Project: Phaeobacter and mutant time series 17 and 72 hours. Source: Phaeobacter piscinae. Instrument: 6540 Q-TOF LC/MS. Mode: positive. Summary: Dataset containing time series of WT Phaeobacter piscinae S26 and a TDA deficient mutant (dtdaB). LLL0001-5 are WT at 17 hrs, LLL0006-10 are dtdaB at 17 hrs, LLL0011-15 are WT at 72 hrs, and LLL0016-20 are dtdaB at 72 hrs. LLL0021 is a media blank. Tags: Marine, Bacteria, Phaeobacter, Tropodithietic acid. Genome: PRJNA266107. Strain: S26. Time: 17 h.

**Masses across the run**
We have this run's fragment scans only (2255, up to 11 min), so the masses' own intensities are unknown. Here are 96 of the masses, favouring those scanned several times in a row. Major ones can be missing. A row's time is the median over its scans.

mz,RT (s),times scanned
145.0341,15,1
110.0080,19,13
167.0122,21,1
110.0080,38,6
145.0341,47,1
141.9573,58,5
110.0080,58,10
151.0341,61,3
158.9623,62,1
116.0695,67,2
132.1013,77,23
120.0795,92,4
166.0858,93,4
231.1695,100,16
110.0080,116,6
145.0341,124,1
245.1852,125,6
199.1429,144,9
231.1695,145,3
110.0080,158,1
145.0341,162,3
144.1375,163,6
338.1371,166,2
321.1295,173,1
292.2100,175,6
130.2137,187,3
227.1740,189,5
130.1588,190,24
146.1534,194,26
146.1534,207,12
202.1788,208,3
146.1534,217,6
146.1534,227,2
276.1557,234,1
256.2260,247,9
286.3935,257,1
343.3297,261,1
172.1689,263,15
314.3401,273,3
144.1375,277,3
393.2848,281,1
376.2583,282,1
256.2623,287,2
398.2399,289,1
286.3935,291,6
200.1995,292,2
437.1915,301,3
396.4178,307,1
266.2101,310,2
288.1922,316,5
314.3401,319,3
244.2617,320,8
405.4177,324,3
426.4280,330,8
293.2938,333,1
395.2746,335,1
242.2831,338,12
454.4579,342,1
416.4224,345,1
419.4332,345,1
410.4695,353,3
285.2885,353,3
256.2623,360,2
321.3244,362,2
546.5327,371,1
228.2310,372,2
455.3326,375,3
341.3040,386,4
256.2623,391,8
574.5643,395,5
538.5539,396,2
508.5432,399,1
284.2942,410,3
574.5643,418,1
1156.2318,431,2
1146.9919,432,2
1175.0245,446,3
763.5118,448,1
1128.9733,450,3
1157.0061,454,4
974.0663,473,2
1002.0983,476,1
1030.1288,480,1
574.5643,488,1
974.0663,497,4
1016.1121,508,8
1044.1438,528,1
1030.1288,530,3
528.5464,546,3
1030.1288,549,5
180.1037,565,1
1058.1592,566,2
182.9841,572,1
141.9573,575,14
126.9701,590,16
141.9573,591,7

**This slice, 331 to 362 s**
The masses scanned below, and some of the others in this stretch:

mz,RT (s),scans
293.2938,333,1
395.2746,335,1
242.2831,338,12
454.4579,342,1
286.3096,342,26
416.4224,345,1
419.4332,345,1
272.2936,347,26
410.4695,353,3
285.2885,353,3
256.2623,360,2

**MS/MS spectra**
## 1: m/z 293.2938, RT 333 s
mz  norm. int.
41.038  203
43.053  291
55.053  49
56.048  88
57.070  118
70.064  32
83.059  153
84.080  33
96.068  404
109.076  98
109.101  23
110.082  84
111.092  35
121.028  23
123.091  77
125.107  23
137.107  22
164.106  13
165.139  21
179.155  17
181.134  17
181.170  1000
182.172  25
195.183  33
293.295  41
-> The ion is C19H37N2+. (p = 0.93).
Chance of each structure for C19H37N2 [M]+: 2-heptyl-1-methyl-3-octylimidazol-1-ium, CCCCCCCCn1cc[n+](C)c1CCCCCCC (0.39); not listed (0.61)
Fragment ions: 293.295 C19H37N2+ (precursor); 181.170 C11H21N2+; 123.091 C7H11N2+; 109.076 C6H9N2+; 83.059 C4H7N2+; 57.070 C4H9+; 56.048 C3H6N+; 55.053 C4H7+; 43.053 C3H7+; 41.038 C3H5+

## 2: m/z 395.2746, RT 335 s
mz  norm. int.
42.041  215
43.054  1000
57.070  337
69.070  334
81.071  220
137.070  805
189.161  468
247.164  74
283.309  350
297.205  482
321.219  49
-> Low-mass fragments fit 69.070 C5H9+, 57.070 C4H9+, 43.054 C3H7+. Formula candidates: C18H39N2O7+ 0.08.

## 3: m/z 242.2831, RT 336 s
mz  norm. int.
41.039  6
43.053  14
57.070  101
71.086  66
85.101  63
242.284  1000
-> The ion is C16H36N+. (p = 1.00).
Fragment ions: 242.284 C16H36N+ (precursor); 85.101 C6H13+; 71.086 C5H11+; 57.070 C4H9+; 43.053 C3H7+; 41.039 C3H5+

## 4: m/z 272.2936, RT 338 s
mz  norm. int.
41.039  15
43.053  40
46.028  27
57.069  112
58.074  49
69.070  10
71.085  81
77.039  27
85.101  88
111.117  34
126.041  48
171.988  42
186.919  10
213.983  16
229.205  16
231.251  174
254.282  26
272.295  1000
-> Best ion formula, uncertain: C17H38NO+. (p = 0.70).
Fragment ions: 272.295 C17H38NO+ (precursor); 111.117 C8H15+; 85.101 C6H13+; 71.085 C5H11+; 69.070 C5H9+; 57.069 C4H9+; 46.028 CH4NO+; 43.053 C3H7+; 41.039 C3H5+

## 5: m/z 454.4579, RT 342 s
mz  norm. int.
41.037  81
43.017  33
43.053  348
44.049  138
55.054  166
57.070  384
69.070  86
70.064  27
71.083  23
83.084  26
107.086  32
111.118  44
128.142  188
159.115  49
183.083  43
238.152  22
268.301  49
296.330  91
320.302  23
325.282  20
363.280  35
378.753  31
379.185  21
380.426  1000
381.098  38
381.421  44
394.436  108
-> Neutral losses: C2H4O2 to 394.436. Low-mass fragments fit 69.070 C5H9+, 57.070 C4H9+, 55.054 C4H7+, 44.049 C2H6N+, 43.053 C3H7+. Formula candidates: C29H60NO2+ 0.39.

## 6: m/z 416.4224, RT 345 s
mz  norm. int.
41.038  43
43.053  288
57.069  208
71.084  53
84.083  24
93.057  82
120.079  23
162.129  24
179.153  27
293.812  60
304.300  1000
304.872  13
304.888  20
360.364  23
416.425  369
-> Best ion formula, uncertain: C29H54N+. (p = 0.90).
Fragment ions: 416.425 C29H54N+ (precursor); 304.300 C21H38N+; 71.084 C5H11+; 57.069 C4H9+; 43.053 C3H7+; 41.038 C3H5+

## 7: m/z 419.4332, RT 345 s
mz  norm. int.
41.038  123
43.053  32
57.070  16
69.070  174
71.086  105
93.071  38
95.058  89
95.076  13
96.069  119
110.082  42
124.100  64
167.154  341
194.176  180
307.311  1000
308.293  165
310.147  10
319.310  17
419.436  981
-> Formula candidates: C28H55N2+ 0.81. Under C28H55N2+: assigned product ions: 307.311 C20H39N2+, 167.154 C10H19N2+, 71.086 C5H11+, 69.070 C5H9+, 41.038 C3H5+.

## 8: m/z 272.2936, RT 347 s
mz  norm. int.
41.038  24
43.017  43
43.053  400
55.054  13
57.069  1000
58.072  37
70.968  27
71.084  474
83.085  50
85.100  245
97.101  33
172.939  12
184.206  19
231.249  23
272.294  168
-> The ion is C17H38NO+. (p = 1.00).
Fragment ions: 272.294 C17H38NO+ (precursor); 85.100 C6H13+; 83.085 C6H11+; 71.084 C5H11+; 57.069 C4H9+; 43.053 C3H7+; 43.017 C2H3O+

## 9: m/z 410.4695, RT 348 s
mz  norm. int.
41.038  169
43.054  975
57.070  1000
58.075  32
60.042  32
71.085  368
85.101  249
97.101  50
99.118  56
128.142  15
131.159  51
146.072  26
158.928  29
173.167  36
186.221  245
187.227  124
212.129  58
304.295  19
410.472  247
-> The ion is C28H60N+. (p = 0.99).
Fragment ions: 410.472 C28H60N+ (precursor); 186.221 C12H28N+; 99.118 C7H15+; 97.101 C7H13+; 85.101 C6H13+; 71.085 C5H11+; 57.070 C4H9+; 43.054 C3H7+; 41.038 C3H5+

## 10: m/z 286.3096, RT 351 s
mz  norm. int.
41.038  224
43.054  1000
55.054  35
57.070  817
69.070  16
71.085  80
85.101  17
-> The ion is C18H40NO+. (p = 0.93).
Fragment ions: 71.085 C5H11+; 57.070 C4H9+; 43.054 C3H7+; 41.038 C3H5+

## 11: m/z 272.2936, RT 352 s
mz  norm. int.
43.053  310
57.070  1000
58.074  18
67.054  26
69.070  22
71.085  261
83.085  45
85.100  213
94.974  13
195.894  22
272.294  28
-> The ion is C17H38NO+. (p = 1.00).
Fragment ions: 272.294 C17H38NO+ (precursor); 85.100 C6H13+; 83.085 C6H11+; 71.085 C5H11+; 57.070 C4H9+; 43.053 C3H7+

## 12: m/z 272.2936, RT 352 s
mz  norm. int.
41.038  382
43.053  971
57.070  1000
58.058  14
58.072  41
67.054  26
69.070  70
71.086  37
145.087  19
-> The ion is C17H38NO+. (p = 0.98).
Fragment ions: 69.070 C5H9+; 57.070 C4H9+; 43.053 C3H7+; 41.038 C3H5+

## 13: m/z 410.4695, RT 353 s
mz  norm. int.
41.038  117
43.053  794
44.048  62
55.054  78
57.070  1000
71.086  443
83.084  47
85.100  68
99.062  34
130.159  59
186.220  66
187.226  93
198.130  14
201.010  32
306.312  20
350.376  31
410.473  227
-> The ion is C28H60N+. (p = 0.99). Class: Organonitrogen compounds.
Fragment ions: 410.473 C28H60N+ (precursor); 186.220 C12H28N+; 130.159 C8H20N+; 85.100 C6H13+; 83.084 C6H11+; 71.086 C5H11+; 57.070 C4H9+; 55.054 C4H7+; 43.053 C3H7+; 41.038 C3H5+

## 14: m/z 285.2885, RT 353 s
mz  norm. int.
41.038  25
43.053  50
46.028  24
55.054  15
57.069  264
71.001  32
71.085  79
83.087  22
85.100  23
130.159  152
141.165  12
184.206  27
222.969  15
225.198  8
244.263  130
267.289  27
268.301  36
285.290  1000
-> The ion is C17H37N2O+. A better scan would help confirm this. (p = 0.94).
Fragment ions: 285.290 C17H37N2O+ (precursor); 244.263 C15H34NO+; 184.206 C12H26N+; 130.159 C8H20N+; 85.100 C6H13+; 71.085 C5H11+; 57.069 C4H9+; 55.054 C4H7+; 46.028 CH4NO+; 41.038 C3H5+

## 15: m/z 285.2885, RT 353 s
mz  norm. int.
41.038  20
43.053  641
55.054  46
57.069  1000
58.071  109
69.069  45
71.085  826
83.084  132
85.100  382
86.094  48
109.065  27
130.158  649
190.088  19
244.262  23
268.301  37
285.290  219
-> Likely formula C17H36N2O ([M+H]+, ion C17H37N2O+). (p = 0.93).
Chance of each structure for C17H36N2O [M+H]+: 1,3-dioctylurea, CCCCCCCCNC(=O)NCCCCCCCC (0.16); not listed (0.84)
Fragment ions: 285.290 C17H37N2O+ (precursor); 130.158 C8H20N+; 85.100 C6H13+; 83.084 C6H11+; 71.085 C5H11+; 69.069 C5H9+; 57.069 C4H9+; 55.054 C4H7+; 43.053 C3H7+

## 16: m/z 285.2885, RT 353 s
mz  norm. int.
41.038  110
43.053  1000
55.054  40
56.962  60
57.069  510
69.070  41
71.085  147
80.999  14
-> Likely formula C17H36N2O ([M+H]+, ion C17H37N2O+). (p = 0.96).
Fragment ions: 71.085 C5H11+; 69.070 C5H9+; 57.069 C4H9+; 43.053 C3H7+; 41.038 C3H5+

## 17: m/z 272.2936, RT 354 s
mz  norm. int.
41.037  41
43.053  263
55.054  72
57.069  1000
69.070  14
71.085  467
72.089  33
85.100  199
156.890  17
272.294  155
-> The ion is C17H38NO+. (p = 1.00).
Fragment ions: 272.294 C17H38NO+ (precursor); 85.100 C6H13+; 71.085 C5H11+; 57.069 C4H9+; 55.054 C4H7+; 43.053 C3H7+

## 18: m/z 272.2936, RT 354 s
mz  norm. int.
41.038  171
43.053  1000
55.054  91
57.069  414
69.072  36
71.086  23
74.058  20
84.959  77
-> The ion is C17H38NO+. (p = 0.98).
Fragment ions: 57.069 C4H9+; 55.054 C4H7+; 43.053 C3H7+; 41.038 C3H5+

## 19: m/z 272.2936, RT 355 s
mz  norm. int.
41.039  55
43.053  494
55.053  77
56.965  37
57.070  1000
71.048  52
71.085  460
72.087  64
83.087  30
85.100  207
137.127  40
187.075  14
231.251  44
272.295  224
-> The ion is C17H38NO+. (p = 1.00).
Fragment ions: 272.295 C17H38NO+ (precursor); 85.100 C6H13+; 71.085 C5H11+; 71.048 C4H7O+; 57.070 C4H9+; 43.053 C3H7+; 41.039 C3H5+

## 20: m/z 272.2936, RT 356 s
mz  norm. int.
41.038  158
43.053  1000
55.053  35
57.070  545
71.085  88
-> Best ion formula, uncertain: C17H38NO+. (p = 0.75).
Fragment ions: 71.085 C5H11+; 57.070 C4H9+; 43.053 C3H7+; 41.038 C3H5+

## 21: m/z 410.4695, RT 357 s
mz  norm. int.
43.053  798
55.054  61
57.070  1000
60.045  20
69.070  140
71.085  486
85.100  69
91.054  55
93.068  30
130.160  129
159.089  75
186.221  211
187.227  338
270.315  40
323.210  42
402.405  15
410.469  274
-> The ion is C28H60N+. (p = 0.99).
Fragment ions: 410.469 C28H60N+ (precursor); 186.221 C12H28N+; 130.160 C8H20N+; 85.100 C6H13+; 71.085 C5H11+; 69.070 C5H9+; 57.070 C4H9+; 55.054 C4H7+; 43.053 C3H7+

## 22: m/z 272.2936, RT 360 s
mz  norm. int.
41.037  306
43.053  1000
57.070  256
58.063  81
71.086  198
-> Best ion formula, uncertain: C17H38NO+. (p = 0.75).
Fragment ions: 71.086 C5H11+; 57.070 C4H9+; 43.053 C3H7+

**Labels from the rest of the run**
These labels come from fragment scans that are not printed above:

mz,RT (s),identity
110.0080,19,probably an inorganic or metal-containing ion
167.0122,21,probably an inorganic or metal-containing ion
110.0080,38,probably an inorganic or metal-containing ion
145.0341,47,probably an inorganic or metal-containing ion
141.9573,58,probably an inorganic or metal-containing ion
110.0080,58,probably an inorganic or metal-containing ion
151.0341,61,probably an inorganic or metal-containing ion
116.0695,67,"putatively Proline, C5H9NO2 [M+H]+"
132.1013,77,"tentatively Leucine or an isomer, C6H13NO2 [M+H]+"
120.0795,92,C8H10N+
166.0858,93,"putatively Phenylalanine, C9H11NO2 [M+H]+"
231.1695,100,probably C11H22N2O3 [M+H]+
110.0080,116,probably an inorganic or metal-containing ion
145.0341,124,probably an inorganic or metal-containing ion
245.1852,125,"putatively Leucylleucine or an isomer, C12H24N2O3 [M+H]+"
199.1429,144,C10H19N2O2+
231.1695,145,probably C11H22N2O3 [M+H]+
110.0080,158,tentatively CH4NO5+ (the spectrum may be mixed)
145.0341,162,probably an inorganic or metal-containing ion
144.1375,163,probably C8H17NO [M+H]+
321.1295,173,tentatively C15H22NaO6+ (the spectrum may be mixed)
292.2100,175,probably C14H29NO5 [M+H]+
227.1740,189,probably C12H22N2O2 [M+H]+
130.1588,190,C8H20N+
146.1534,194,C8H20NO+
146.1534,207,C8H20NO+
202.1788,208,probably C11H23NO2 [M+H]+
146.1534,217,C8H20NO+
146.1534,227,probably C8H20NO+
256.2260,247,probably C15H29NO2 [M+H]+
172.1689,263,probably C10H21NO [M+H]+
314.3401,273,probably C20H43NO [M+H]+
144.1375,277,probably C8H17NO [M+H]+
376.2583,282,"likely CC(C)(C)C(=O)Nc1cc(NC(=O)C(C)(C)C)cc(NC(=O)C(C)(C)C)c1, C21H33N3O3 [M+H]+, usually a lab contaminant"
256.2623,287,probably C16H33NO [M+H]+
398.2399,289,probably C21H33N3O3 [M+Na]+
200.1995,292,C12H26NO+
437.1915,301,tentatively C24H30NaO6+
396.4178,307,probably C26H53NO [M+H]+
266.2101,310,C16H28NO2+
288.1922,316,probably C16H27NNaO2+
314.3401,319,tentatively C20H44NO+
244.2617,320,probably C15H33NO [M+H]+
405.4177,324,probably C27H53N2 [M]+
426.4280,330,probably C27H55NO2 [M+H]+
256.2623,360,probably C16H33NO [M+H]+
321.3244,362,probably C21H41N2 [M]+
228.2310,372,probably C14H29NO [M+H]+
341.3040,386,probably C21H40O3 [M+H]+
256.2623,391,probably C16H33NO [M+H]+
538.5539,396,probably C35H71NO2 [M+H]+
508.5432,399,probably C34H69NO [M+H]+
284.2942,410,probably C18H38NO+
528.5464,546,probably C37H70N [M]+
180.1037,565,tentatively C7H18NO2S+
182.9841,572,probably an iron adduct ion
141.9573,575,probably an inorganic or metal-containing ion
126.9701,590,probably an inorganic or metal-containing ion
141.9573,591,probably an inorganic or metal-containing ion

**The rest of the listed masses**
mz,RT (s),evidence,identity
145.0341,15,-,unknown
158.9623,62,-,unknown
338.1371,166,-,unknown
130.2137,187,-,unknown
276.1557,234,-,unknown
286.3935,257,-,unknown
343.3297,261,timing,probably [2M+H]+ of the molecule that gives 172.1689 (C10H21NO)
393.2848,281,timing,"probably [M+NH4]+ of the molecule that gives 376.2583 (C21H33N3O3), usually a lab contaminant"
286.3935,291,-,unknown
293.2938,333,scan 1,C19H37N2+
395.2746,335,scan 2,unknown
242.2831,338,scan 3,C16H36N+
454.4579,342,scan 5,unknown
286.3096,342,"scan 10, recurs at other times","C18H40NO+ (perhaps background, or a peak's tail)"
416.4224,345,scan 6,tentatively C29H54N+
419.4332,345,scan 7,unknown
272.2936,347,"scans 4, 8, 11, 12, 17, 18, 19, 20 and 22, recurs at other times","tentatively C17H38NO+ (perhaps background, or a peak's tail)"
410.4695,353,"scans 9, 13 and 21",C28H60N+
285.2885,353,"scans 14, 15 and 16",probably C17H36N2O [M+H]+
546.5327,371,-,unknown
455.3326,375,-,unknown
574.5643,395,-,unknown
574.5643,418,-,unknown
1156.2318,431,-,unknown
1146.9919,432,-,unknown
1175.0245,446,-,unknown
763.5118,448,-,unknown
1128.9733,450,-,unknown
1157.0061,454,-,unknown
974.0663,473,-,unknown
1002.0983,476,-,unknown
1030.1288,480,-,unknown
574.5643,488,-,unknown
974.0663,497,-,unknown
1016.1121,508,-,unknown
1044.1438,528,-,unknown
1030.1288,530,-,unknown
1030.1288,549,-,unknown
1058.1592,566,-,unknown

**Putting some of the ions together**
- At 263 s, 2 masses probably come from one molecule, C10H21NO: 172.1689 [M+H]+ and 343.3297 [2M+H]+.
- At 282 s, 2 masses probably come from one molecule, likely CC(C)(C)C(=O)Nc1cc(NC(=O)C(C)(C)C)cc(NC(=O)C(C)(C)C)c1 (C21H33N3O3), usually a lab contaminant: 376.2583 [M+H]+ and 393.2848 [M+NH4]+.